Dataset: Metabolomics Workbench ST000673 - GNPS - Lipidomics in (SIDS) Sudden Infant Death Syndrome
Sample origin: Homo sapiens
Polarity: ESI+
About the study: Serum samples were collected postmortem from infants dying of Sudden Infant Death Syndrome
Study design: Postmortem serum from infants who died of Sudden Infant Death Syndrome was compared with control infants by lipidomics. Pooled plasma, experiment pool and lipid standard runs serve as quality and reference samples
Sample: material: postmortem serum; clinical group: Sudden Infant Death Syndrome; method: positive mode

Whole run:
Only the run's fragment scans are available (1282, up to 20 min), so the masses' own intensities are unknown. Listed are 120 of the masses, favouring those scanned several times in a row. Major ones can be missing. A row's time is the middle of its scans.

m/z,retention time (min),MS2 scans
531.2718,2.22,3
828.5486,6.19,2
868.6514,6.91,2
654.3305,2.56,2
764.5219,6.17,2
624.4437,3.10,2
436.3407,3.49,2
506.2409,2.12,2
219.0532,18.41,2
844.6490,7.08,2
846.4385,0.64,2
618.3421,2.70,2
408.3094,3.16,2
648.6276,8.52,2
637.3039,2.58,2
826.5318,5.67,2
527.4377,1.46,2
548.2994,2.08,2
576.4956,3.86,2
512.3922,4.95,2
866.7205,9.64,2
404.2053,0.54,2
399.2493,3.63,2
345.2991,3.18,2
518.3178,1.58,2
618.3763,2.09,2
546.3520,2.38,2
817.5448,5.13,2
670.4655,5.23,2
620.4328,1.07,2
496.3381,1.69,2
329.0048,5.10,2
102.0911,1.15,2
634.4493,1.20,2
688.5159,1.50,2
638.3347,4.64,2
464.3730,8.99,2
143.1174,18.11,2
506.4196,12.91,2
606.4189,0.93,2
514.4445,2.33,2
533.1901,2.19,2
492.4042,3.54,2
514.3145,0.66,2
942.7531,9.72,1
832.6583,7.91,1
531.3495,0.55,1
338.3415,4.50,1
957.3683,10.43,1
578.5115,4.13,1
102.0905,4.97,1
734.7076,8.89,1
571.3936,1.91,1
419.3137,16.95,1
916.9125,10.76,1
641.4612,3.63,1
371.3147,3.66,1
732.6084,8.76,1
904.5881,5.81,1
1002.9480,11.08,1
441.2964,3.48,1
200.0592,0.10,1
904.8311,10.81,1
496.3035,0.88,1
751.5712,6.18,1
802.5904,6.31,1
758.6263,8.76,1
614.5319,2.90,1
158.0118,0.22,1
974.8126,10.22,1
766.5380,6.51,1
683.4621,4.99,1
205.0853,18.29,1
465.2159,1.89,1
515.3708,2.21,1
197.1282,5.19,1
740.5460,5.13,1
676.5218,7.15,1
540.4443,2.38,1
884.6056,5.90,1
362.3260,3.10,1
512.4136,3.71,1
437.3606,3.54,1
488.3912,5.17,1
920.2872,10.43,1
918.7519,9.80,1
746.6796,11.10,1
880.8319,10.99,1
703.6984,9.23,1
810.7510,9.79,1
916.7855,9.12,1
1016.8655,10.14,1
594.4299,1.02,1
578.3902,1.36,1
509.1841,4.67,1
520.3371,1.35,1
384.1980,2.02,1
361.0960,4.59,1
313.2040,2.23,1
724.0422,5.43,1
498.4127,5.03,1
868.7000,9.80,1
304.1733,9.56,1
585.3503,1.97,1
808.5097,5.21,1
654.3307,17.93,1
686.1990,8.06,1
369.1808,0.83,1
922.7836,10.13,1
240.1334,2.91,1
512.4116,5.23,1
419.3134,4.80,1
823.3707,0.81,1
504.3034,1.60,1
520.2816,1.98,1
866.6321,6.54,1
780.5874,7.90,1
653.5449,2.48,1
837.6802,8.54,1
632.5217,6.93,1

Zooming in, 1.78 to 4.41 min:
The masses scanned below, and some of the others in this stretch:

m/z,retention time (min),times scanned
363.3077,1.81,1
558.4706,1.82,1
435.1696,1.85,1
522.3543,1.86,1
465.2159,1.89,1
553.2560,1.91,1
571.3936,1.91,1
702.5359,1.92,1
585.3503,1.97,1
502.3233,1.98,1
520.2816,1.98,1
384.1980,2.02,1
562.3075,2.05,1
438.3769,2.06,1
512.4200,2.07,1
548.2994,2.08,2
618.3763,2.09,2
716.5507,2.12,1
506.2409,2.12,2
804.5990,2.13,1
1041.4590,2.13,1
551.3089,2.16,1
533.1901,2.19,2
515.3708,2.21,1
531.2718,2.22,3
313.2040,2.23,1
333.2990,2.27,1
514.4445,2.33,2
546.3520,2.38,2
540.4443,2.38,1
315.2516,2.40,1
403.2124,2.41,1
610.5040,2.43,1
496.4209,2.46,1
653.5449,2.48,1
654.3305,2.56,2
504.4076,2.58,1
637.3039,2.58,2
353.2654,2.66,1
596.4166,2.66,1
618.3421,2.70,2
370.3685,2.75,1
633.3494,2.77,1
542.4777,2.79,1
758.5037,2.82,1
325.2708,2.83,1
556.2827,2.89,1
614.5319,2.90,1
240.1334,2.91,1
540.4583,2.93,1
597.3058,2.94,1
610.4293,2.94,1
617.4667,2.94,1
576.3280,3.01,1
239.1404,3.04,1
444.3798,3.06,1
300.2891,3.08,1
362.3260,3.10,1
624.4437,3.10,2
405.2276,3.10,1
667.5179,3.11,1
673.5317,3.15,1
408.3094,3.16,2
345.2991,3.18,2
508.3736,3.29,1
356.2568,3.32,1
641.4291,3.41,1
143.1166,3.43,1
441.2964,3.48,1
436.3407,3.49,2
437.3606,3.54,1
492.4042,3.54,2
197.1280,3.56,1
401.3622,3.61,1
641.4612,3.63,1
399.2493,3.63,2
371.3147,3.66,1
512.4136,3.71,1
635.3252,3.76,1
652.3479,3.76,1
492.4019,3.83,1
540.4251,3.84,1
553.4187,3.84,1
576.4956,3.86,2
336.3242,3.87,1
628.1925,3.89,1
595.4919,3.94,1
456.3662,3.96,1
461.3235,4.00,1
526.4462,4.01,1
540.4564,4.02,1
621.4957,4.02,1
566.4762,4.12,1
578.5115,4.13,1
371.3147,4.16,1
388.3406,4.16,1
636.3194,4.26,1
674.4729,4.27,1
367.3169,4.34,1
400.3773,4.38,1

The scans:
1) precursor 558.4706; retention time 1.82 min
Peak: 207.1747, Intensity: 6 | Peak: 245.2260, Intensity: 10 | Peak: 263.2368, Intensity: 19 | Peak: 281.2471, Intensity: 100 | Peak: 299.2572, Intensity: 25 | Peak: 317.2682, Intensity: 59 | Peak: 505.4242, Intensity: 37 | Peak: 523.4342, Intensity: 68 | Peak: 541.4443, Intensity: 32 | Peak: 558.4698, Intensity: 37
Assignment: Tentative composition C32H64NO6+. Estimated probability 0.89.
Peak formulas, by exact mass: 558.4698 precursor; 541.4443 C32H61O6+; 523.4342 C32H59O5+; 505.4242 C32H57O4+; 317.2682 C18H37O4+; 299.2572 C18H35O3+; 281.2471 C18H33O2+; 263.2368 C18H31O+; 245.2260 C18H29+; 207.1747 C14H23O+

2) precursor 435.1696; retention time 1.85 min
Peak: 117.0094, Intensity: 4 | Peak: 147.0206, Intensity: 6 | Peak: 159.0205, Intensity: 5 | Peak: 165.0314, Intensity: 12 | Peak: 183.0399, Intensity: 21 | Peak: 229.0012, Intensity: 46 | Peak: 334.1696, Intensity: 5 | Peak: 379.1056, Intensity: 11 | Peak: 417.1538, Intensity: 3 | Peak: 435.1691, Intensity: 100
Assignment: Ion C19H33O7P2+, likely [M+H]+ of C19H32O7P2; structure open. Estimated probability 0.93.
Ranked candidates for C19H32O7P2 [M+H]+: CC(C)(C)c1ccc(OP2OCC(CO)(COP(O)O)CO2)c(C(C)(C)C)c1 (in silico): 0.20; none of these: 0.80
Peak formulas, by exact mass: 435.1691 precursor; 379.1056 C15H25O7P2+; 334.1696 C19H27O3P+•; 229.0012 C5H11O6P2+; 165.0314 C5H10O4P+; 159.0205 C6H8O3P+; 147.0206 C5H8O3P+

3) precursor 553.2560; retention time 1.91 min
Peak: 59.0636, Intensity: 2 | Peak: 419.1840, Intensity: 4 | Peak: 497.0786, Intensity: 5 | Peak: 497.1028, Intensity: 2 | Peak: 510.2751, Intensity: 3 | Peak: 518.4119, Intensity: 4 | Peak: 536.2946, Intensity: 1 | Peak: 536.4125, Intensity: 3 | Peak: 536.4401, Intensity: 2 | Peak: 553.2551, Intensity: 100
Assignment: Tentative composition C33H38NaO6+. This ion alone may not settle the call.

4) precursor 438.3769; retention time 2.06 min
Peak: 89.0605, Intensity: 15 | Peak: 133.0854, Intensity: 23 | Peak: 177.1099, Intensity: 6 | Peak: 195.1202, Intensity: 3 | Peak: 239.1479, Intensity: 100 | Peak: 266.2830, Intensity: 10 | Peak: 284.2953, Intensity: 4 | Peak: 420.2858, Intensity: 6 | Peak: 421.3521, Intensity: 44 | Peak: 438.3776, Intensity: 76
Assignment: Ion C23H52NO6+, likely [M+NH4]+ of C23H48O6; structure open. Estimated probability 0.98. Likely class: Organooxygen compounds.
Ranked candidates for C23H48O6 [M+NH4]+: 2-[2-[2-[2-(2-tridecoxyethoxy)ethoxy]ethoxy]ethoxy]ethanol, CCCCCCCCCCCCCOCCOCCOCCOCCOCCO: 0.20; CCCCCCCCCCCC(C)OCCOCCOCCOCCOCCO (in silico): 0.08; CC(C)CC(C)CCCC(C)CCOCCOCCOCCOCCOCCO: 0.03; none of these: 0.69
Peak formulas, by exact mass: 438.3776 precursor; 421.3521 C23H49O6+; 239.1479 C10H23O6+

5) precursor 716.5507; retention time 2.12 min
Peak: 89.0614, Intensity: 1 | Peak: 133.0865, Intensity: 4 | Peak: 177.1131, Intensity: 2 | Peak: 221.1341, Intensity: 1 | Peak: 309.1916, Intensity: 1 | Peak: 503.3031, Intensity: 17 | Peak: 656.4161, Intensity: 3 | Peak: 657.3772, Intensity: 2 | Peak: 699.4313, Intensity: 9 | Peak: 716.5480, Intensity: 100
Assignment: Tentatively CCCCCCCCCCCCCCOCCOCCOCCOCCOCCOCCOCCOCCOCCOCCOCCO or a related isomer (C36H74O12, [M+NH4]+). Estimated probability 0.59. Likely class: Organooxygen compounds.
Peak formulas, by exact mass: 716.5480 precursor; 503.3031 C22H47O12+; 309.1916 C14H29O7+; 177.1131 C8H17O4+; 133.0865 C6H13O3+

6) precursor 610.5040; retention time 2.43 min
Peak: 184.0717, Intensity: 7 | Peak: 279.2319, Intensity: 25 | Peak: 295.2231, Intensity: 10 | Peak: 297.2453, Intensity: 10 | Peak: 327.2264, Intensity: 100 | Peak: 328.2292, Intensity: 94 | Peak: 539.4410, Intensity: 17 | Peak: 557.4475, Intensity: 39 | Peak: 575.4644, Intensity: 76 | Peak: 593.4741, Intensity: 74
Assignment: Ion C36H68NO6+, likely [M+NH4]+ of C36H64O6; structure open.

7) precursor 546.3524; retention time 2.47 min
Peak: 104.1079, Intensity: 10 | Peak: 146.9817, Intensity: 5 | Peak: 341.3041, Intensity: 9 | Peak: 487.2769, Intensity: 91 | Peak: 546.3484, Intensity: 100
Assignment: C26H54NO7P, seen as [M+Na]+: LPC 18:0. Branching and the place of the chain on the backbone are not determined. (lysophosphatidylcholine).
Peak formulas, by exact mass: 546.3484 precursor; 487.2769 C23H45NaO7P+; 341.3041 C21H41O3+; 146.9817 C2H5NaO4P+; 104.1079 C5H14NO+

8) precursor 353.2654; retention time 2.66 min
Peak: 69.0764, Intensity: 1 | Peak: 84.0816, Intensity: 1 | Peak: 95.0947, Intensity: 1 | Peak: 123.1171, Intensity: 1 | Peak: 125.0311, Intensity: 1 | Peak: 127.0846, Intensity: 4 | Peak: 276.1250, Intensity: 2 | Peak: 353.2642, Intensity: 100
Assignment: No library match. No confident formula. Low-mass fragments fit 123.1171 C9H15+, 84.0816 C5H10N+. Commonly read as 84.0816 (lysine or pipecolate immonium), though other structures fit.

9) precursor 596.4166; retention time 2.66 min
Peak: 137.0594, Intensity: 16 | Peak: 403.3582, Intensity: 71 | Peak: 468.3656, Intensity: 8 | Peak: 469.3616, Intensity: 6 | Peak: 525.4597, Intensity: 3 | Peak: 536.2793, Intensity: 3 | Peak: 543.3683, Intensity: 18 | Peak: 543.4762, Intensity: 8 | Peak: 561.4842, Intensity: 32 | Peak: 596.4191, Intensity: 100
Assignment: Ion C33H58NO8+, likely [M+NH4]+ of C33H54O8; structure open. Estimated probability 0.95.
Peak formulas, by exact mass: 596.4191 precursor; 543.3683 C33H51O6+; 468.3656 C27H50NO5+; 403.3582 C27H47O2+; 137.0594 C8H9O2+

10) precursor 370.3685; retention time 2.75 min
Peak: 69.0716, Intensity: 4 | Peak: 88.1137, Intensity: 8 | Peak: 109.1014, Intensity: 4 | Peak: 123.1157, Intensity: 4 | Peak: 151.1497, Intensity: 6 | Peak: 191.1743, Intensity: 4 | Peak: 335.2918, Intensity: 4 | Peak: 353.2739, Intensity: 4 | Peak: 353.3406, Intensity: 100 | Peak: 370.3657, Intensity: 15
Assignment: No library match. Candidate ion formulas, none certain: C23H48NO2+, score 0.68. If right, neutral C23H47NO2, [M+H]+.

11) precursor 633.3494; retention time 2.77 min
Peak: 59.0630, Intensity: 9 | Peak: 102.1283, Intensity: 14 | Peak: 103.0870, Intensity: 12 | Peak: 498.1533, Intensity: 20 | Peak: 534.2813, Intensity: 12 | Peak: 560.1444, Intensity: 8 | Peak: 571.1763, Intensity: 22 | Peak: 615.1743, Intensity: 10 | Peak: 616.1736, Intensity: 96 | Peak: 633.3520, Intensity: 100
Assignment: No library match. No confident formula. Low-mass fragments fit 103.0870 C4H11N2O+, 102.1283 C6H16N+.

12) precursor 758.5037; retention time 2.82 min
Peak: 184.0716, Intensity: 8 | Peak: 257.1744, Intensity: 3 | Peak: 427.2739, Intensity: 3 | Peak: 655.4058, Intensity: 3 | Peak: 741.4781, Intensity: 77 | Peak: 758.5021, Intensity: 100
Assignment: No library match. No confident formula. Precursor loses NH3 to 741.4781.

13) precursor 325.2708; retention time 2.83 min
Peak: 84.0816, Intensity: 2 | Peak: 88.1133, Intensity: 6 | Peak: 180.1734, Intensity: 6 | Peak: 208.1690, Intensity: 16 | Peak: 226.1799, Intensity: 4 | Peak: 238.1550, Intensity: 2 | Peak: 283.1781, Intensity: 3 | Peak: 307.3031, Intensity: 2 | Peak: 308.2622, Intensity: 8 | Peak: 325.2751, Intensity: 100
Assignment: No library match. No confident formula. Low-mass fragments fit 84.0816 C5H10N+.

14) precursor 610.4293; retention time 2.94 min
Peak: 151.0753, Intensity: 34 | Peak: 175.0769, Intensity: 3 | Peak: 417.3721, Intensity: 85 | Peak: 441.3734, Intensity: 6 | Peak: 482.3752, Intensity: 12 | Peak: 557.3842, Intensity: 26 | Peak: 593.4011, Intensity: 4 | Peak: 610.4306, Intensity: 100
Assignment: Ion C34H60NO8+, likely [M+NH4]+ of C34H56O8; structure open. Estimated probability 1.00.
Ranked candidates for C34H56O8 [M+NH4]+: Cc1c(OC2OC(C(=O)O)C(O)C(O)C2O)cc2c(c1C)OC(C)(CCCC(C)CCCC(C)CCCC(C)C)CC2 (in silico): 0.19; none of these: 0.81
Peak formulas, by exact mass: 610.4306 precursor; 593.4011 C34H57O8+; 557.3842 C34H53O6+; 482.3752 C32H50O3+•; 441.3734 C30H49O2+; 417.3721 C28H49O2+; 151.0753 C9H11O2+

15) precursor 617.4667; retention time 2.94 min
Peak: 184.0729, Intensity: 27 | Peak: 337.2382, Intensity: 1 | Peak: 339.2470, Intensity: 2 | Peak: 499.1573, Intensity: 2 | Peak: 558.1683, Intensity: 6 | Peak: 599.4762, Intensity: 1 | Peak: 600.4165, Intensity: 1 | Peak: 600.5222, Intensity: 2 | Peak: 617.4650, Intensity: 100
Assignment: SM 28:2;O2, C33H65N2O6P, [M+H]+; sphingomyelin by its class-specific fragments. Only the total of carbons and double bonds is known.
Peak formulas, by exact mass: 617.4650 precursor; 184.0729 C5H15NO4P+

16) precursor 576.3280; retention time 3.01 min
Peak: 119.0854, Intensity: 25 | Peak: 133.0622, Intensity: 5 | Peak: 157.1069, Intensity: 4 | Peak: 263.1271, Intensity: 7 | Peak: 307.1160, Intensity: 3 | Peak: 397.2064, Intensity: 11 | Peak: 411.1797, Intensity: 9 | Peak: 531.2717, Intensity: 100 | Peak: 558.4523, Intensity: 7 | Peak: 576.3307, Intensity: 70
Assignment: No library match. Candidate ion formulas, none certain: C26H52NNaO9P+, score 0.13. Precursor loses C2H7N to 531.2717. Low-mass fragments fit 119.0854 C9H11+.

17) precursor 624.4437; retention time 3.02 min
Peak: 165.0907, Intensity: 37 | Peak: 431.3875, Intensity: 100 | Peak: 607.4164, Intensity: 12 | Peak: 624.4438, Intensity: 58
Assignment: Ion C35H62NO8+, likely [M+NH4]+ of C35H58O8; structure open. Estimated probability 1.00. Likely class: Prenol lipids.
Ranked candidates for C35H58O8 [M+NH4]+: Cc1c(C)c2c(c(C)c1OC1OC(C(=O)O)C(O)C(O)C1O)CCC(C)(CCCC(C)CCCC(C)CCCC(C)C)O2 (in silico): 0.23; none of these: 0.77
Peak formulas, by exact mass: 624.4438 precursor; 607.4164 C35H59O8+; 431.3875 C29H51O2+; 165.0907 C10H13O2+

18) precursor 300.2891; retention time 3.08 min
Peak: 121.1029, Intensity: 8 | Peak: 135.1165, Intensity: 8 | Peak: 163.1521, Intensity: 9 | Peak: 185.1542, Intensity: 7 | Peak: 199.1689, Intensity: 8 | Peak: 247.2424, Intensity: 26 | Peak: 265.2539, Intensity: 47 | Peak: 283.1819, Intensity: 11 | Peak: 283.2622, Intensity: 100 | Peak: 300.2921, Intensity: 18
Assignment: The ion is C18H38NO2+. Estimated probability 1.00.
Peak formulas, by exact mass: 300.2921 precursor; 283.2622 C18H35O2+; 265.2539 C18H33O+; 247.2424 C18H31+; 199.1689 C12H23O2+; 185.1542 C11H21O2+; 135.1165 C10H15+

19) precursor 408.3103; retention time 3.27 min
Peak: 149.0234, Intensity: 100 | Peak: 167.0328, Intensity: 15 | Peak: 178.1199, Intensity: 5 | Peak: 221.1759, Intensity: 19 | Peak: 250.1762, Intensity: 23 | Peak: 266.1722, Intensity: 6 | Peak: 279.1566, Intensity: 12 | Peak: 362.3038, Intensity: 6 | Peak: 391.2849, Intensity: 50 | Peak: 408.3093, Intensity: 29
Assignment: Ion C24H42NO4+, likely [M+NH4]+ of C24H38O4; structure open. Estimated probability 0.87. Likely class: Benzene and substituted derivatives.
Peak formulas, by exact mass: 408.3093 precursor; 391.2849 C24H39O4+; 362.3038 C23H40NO2+; 221.1759 C11H25O4+; 167.0328 C8H7O4+; 149.0234 C8H5O3+

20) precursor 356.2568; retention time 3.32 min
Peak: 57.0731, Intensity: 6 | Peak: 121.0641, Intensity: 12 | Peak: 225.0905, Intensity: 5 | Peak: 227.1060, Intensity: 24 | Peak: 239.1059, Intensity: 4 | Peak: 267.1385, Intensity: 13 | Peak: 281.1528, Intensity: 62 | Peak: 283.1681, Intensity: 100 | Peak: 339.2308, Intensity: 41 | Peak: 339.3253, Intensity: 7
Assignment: The ion is C23H34NO2+. Estimated probability 0.96.
Peak formulas, by exact mass: 339.2308 C23H31O2+; 283.1681 C19H23O2+; 227.1060 C15H15O2+; 121.0641 C8H9O+

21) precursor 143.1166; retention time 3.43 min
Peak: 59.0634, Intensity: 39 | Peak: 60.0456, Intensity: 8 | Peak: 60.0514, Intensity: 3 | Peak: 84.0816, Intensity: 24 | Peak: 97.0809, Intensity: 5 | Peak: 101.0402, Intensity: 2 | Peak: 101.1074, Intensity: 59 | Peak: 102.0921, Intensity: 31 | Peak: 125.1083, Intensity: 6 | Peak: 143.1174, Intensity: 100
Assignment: The ion is C7H15N2O+. Estimated probability 0.97.
Peak formulas, by exact mass: 143.1174 precursor; 102.0921 C5H12NO+; 101.1074 C5H13N2+; 84.0816 C5H10N+

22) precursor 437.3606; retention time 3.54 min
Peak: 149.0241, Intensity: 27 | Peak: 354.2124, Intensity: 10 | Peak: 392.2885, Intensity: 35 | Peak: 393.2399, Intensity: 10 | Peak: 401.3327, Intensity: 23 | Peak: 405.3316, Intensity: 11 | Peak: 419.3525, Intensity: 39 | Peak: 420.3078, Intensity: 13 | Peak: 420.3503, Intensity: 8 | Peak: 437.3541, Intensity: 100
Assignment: Tentative composition C27H49O4+.

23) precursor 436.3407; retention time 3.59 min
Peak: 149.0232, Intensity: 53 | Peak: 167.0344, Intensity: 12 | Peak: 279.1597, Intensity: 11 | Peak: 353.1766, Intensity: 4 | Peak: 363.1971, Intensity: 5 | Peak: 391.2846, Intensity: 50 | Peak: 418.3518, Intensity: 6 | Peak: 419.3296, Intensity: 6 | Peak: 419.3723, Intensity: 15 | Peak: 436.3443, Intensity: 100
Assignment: Ion C26H46NO4+, likely [M+NH4]+ of C26H42O4; structure open. Estimated probability 0.90. Likely class: Benzene and substituted derivatives.
Peak formulas, by exact mass: 436.3443 precursor; 391.2846 C24H39O4+; 279.1597 C16H23O4+; 167.0344 C8H7O4+; 149.0232 C8H5O3+

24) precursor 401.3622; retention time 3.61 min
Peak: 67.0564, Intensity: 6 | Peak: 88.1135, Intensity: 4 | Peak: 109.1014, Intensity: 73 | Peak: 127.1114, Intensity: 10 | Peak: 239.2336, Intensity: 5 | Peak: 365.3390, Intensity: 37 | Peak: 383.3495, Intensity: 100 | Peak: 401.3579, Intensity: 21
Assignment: Ion C24H49O4+, likely [M+H]+ of C24H48O4; structure open. Estimated probability 1.00. Likely class: Fatty Acyls.
Peak formulas, by exact mass: 401.3579 precursor; 383.3495 C24H47O3+; 365.3390 C24H45O2+; 127.1114 C8H15O+; 109.1014 C8H13+

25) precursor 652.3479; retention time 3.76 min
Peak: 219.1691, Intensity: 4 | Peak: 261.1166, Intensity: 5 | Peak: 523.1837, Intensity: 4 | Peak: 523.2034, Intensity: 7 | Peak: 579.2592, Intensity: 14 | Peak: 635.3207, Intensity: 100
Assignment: Tentative composition C34H56NO7P2+.

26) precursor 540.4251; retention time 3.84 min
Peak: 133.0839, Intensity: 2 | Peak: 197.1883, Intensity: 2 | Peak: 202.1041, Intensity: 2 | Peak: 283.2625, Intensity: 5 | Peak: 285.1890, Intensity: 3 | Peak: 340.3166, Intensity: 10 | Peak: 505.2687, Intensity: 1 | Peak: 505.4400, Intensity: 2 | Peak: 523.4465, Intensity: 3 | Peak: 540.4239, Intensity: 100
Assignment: Tentative composition C31H58NO6+.

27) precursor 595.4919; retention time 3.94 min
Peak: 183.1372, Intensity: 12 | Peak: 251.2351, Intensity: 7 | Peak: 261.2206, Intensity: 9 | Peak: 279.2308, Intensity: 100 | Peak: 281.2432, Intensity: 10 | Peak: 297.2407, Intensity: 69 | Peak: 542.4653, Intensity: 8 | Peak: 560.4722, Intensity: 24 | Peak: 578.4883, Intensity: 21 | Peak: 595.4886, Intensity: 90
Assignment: Tentative composition C36H67O6+. This spectrum alone may not be enough to confirm it. Estimated probability 0.51.
Peak formulas, by exact mass: 595.4886 precursor; 578.4883 C36H66O5+•; 297.2407 C18H33O3+; 279.2308 C18H31O2+; 261.2206 C18H29O+; 183.1372 C11H19O2+

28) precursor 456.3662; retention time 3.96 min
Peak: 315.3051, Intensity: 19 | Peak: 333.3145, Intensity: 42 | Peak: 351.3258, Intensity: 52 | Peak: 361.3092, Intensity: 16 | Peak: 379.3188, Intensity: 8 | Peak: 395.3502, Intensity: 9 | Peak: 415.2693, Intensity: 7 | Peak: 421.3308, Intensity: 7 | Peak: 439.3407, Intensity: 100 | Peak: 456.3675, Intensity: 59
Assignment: Ion C26H50NO5+, likely [M+NH4]+ of C26H46O5; structure open. Estimated probability 0.99. Likely class: Fatty Acyls.
Ranked candidates for C26H46O5 [M+NH4]+: CCCCCCCCCCCCCCCCCC=C1CC(CO)(COC(C)=O)OC1=O: 0.46; none of these: 0.54
Peak formulas, by exact mass: 456.3675 precursor; 439.3407 C26H47O5+; 421.3308 C26H45O4+; 395.3502 C25H47O3+; 379.3188 C24H43O3+; 361.3092 C24H41O2+; 351.3258 C23H43O2+; 333.3145 C23H41O+; 315.3051 C23H39+

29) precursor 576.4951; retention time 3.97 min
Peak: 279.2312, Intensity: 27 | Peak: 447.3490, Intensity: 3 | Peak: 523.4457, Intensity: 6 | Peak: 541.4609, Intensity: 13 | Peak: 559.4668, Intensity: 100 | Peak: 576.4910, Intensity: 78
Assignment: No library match. Candidate ion formulas, none certain: C34H67NNaO4+, score 0.14. Precursor loses H2O + NH3 to 541.4609.

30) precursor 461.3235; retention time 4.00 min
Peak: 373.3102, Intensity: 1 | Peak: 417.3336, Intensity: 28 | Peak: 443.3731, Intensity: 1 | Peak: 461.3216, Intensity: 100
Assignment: Comes out with scan 28, and together they fit one molecule, C26H46O5, as [M+NH4]+ there and [M+Na]+ here. The ion is then C26H46NaO5+.
Peak formulas, by exact mass: 461.3216 precursor; 417.3336 C25H46NaO3+

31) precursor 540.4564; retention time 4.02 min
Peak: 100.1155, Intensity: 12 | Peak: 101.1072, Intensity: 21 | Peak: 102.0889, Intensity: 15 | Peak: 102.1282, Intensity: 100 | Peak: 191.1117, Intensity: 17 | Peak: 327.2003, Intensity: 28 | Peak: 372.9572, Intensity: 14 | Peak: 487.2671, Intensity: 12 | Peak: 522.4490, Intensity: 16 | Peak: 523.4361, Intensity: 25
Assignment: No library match. No confident formula. Precursor loses H2O to 522.4490. Low-mass fragments fit 102.1282 C6H16N+, 101.1072 C5H13N2+.

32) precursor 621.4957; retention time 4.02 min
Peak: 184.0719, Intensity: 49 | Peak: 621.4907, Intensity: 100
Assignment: Lipid: SM 28:0;O2 (C33H69N2O6P, [M+H]+).

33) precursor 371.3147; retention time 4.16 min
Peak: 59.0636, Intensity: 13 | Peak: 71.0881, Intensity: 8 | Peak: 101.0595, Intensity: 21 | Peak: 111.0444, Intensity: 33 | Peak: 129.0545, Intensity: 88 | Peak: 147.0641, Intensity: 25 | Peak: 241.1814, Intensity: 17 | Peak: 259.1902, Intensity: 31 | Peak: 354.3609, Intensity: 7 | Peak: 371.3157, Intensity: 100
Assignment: [M+H]+, C22H42O4, C(C)C(CCCC)COC(=O)CCCCC(=O)OCC(CC)CCCC, Di(2-ethylhexyl) adipate [level 2].
Peak formulas, by exact mass: 371.3157 precursor; 259.1902 C14H27O4+; 147.0641 C6H11O4+; 129.0545 C6H9O3+; 111.0444 C6H7O2+; 101.0595 C5H9O2+

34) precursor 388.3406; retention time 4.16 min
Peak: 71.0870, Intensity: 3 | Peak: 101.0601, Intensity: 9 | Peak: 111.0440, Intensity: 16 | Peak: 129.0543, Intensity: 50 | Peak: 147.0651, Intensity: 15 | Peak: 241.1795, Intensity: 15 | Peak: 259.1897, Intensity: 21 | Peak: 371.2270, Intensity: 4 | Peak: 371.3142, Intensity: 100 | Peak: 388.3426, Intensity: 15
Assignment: Elutes with scan 33, and the two masses fit one molecule, C22H42O4, as [M+H]+ there and [M+NH4]+ here. So this ion is probably C22H46NO4+.
Peak formulas, by exact mass: 388.3426 precursor; 371.3142 C22H43O4+; 259.1897 C14H27O4+; 147.0651 C6H11O4+; 129.0543 C6H9O3+; 111.0440 C6H7O2+; 101.0601 C5H9O2+

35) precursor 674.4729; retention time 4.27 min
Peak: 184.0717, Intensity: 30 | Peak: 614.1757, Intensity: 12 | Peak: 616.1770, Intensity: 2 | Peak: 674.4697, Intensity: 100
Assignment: Fragments are those of a phosphatidylcholine. Mass fits PC 28:2, C36H68NO8P, as [M+H]+.

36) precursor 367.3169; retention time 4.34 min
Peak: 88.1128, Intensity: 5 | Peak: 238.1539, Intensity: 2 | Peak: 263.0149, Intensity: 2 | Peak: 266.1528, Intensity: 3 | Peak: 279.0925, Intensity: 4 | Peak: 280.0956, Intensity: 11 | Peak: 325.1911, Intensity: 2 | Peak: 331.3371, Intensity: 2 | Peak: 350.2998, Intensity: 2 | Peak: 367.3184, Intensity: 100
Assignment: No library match. No confident formula. Low-mass fragments fit 88.1128 C5H14N+.

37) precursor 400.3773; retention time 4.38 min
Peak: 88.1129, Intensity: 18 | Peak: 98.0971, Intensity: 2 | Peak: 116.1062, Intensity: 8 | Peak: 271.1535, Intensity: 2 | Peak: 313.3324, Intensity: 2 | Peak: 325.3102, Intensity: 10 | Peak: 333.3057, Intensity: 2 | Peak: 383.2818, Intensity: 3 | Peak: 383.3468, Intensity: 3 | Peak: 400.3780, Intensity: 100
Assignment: Ion C24H50NO3+, likely [M+H]+ of C24H49NO3; structure open. Estimated probability 0.94. Likely class: Fatty Acyls.
Ranked candidates for C24H49NO3 [M+H]+: N,N-bis(3-hydroxypropyl)octadecanamide, CCCCCCCCCCCCCCCCCC(=O)N(CCCO)CCCO: 0.10; N,N-bis(2-hydroxypropyl)octadecanamide, CCCCCCCCCCCCCCCCCC(=O)N(CC(C)O)CC(C)O: 0.04; none of these: 0.86
Peak formulas, by exact mass: 400.3780 precursor; 325.3102 C21H41O2+; 116.1062 C6H14NO+; 98.0971 C6H12N+; 88.1129 C5H14N+

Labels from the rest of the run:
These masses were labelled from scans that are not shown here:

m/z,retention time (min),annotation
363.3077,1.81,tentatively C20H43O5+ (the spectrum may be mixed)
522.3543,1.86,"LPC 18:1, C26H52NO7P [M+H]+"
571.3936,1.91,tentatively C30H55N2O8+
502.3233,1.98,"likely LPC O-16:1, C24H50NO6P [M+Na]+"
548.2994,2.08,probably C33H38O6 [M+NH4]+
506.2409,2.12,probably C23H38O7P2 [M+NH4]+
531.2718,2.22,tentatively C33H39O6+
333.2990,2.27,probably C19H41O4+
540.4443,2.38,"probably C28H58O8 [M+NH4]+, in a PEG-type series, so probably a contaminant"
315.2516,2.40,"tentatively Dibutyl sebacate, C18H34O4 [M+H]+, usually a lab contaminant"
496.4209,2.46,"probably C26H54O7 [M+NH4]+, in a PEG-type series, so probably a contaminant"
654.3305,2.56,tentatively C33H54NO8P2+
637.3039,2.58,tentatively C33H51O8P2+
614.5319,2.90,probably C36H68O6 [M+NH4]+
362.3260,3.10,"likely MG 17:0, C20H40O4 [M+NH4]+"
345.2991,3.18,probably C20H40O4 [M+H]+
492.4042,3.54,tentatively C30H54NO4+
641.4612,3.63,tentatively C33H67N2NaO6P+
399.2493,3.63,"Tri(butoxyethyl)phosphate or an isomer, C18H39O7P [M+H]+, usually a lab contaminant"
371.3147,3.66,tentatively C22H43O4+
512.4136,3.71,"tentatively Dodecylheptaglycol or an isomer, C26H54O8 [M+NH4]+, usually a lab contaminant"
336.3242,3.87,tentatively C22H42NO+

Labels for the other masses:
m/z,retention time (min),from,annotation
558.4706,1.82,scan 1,tentatively C32H64NO6+
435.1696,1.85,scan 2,probably C19H32O7P2 [M+H]+
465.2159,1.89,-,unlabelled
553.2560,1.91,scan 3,tentatively C33H38NaO6+
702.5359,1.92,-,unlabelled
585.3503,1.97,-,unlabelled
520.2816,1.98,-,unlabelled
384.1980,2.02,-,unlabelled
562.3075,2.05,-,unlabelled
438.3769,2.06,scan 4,"probably C23H48O6 [M+NH4]+, in a PEG-type series, so probably a contaminant"
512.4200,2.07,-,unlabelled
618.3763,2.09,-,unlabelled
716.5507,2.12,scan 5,"tentatively CCCCCCCCCCCCCCOCCOCCOCCOCCOCCOCCOCCOCCOCCOCCOCCO or an isomer, C36H74O12 [M+NH4]+, usually a lab contaminant"
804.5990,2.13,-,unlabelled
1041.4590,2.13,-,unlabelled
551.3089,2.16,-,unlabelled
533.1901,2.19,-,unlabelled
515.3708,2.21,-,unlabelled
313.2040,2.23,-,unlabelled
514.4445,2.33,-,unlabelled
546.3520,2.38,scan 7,"putatively LPC 18:0, C26H54NO7P [M+Na]+"
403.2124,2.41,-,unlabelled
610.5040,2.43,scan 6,probably C36H64O6 [M+NH4]+
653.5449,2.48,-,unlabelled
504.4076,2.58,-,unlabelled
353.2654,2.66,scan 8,unlabelled
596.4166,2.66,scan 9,probably C33H54O8 [M+NH4]+
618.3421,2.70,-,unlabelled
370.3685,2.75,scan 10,unlabelled
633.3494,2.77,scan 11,unlabelled
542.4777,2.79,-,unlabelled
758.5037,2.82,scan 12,unlabelled
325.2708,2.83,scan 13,unlabelled
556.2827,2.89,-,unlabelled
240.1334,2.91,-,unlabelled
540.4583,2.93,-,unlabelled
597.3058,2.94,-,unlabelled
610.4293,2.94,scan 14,probably C34H56O8 [M+NH4]+
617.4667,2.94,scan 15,"SM 28:2;O2, C33H65N2O6P [M+H]+"
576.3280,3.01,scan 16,unlabelled
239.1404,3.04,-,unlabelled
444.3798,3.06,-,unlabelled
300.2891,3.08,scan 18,C18H38NO2+
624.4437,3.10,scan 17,probably C35H58O8 [M+NH4]+
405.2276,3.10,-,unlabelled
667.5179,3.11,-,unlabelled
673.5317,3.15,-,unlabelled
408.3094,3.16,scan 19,probably C24H38O4 [M+NH4]+
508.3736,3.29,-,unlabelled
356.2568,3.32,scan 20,C23H34NO2+
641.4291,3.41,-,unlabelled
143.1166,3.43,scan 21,C7H15N2O+
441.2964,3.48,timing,probably [M+Na]+ of the molecule that gives 436.3407 (C26H42O4)
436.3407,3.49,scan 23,probably C26H42O4 [M+NH4]+
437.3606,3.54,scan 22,tentatively C27H49O4+
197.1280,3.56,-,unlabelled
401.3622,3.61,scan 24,probably C24H48O4 [M+H]+
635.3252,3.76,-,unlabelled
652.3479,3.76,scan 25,tentatively C34H56NO7P2+
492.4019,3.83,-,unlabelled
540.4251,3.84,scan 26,tentatively C31H58NO6+
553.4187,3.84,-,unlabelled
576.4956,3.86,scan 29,unlabelled
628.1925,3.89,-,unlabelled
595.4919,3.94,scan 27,tentatively C36H67O6+
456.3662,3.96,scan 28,probably C26H46O5 [M+NH4]+
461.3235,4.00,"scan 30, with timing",probably [M+Na]+ of the molecule that gives 456.3662 (C26H46O5)
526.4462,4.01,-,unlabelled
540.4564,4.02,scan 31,unlabelled
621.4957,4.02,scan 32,"SM 28:0;O2, C33H69N2O6P [M+H]+"
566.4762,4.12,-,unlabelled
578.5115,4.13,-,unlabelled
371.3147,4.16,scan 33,"putatively Di(2-ethylhexyl) adipate, C22H42O4 [M+H]+, usually a lab contaminant"
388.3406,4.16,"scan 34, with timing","probably [M+NH4]+ of the molecule that gives 371.3147 (putatively Di(2-ethylhexyl) adipate), usually a lab contaminant"
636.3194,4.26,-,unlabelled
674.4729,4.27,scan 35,"PC 28:2, C36H68NO8P [M+H]+"
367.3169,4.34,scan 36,unlabelled
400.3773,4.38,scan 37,probably C24H49NO3 [M+H]+

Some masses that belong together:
- At 3.49 min, 2 masses probably come from one molecule, C26H42O4: 436.3407 [M+NH4]+ and 441.2964 [M+Na]+.
- At 3.96 min, 2 masses probably come from one molecule, C26H46O5: 456.3662 [M+NH4]+ and 461.3235 [M+Na]+.
- At 4.16 min, 2 masses probably come from one molecule, putatively Di(2-ethylhexyl) adipate (C22H42O4), usually a lab contaminant: 371.3147 [M+H]+ and 388.3406 [M+NH4]+.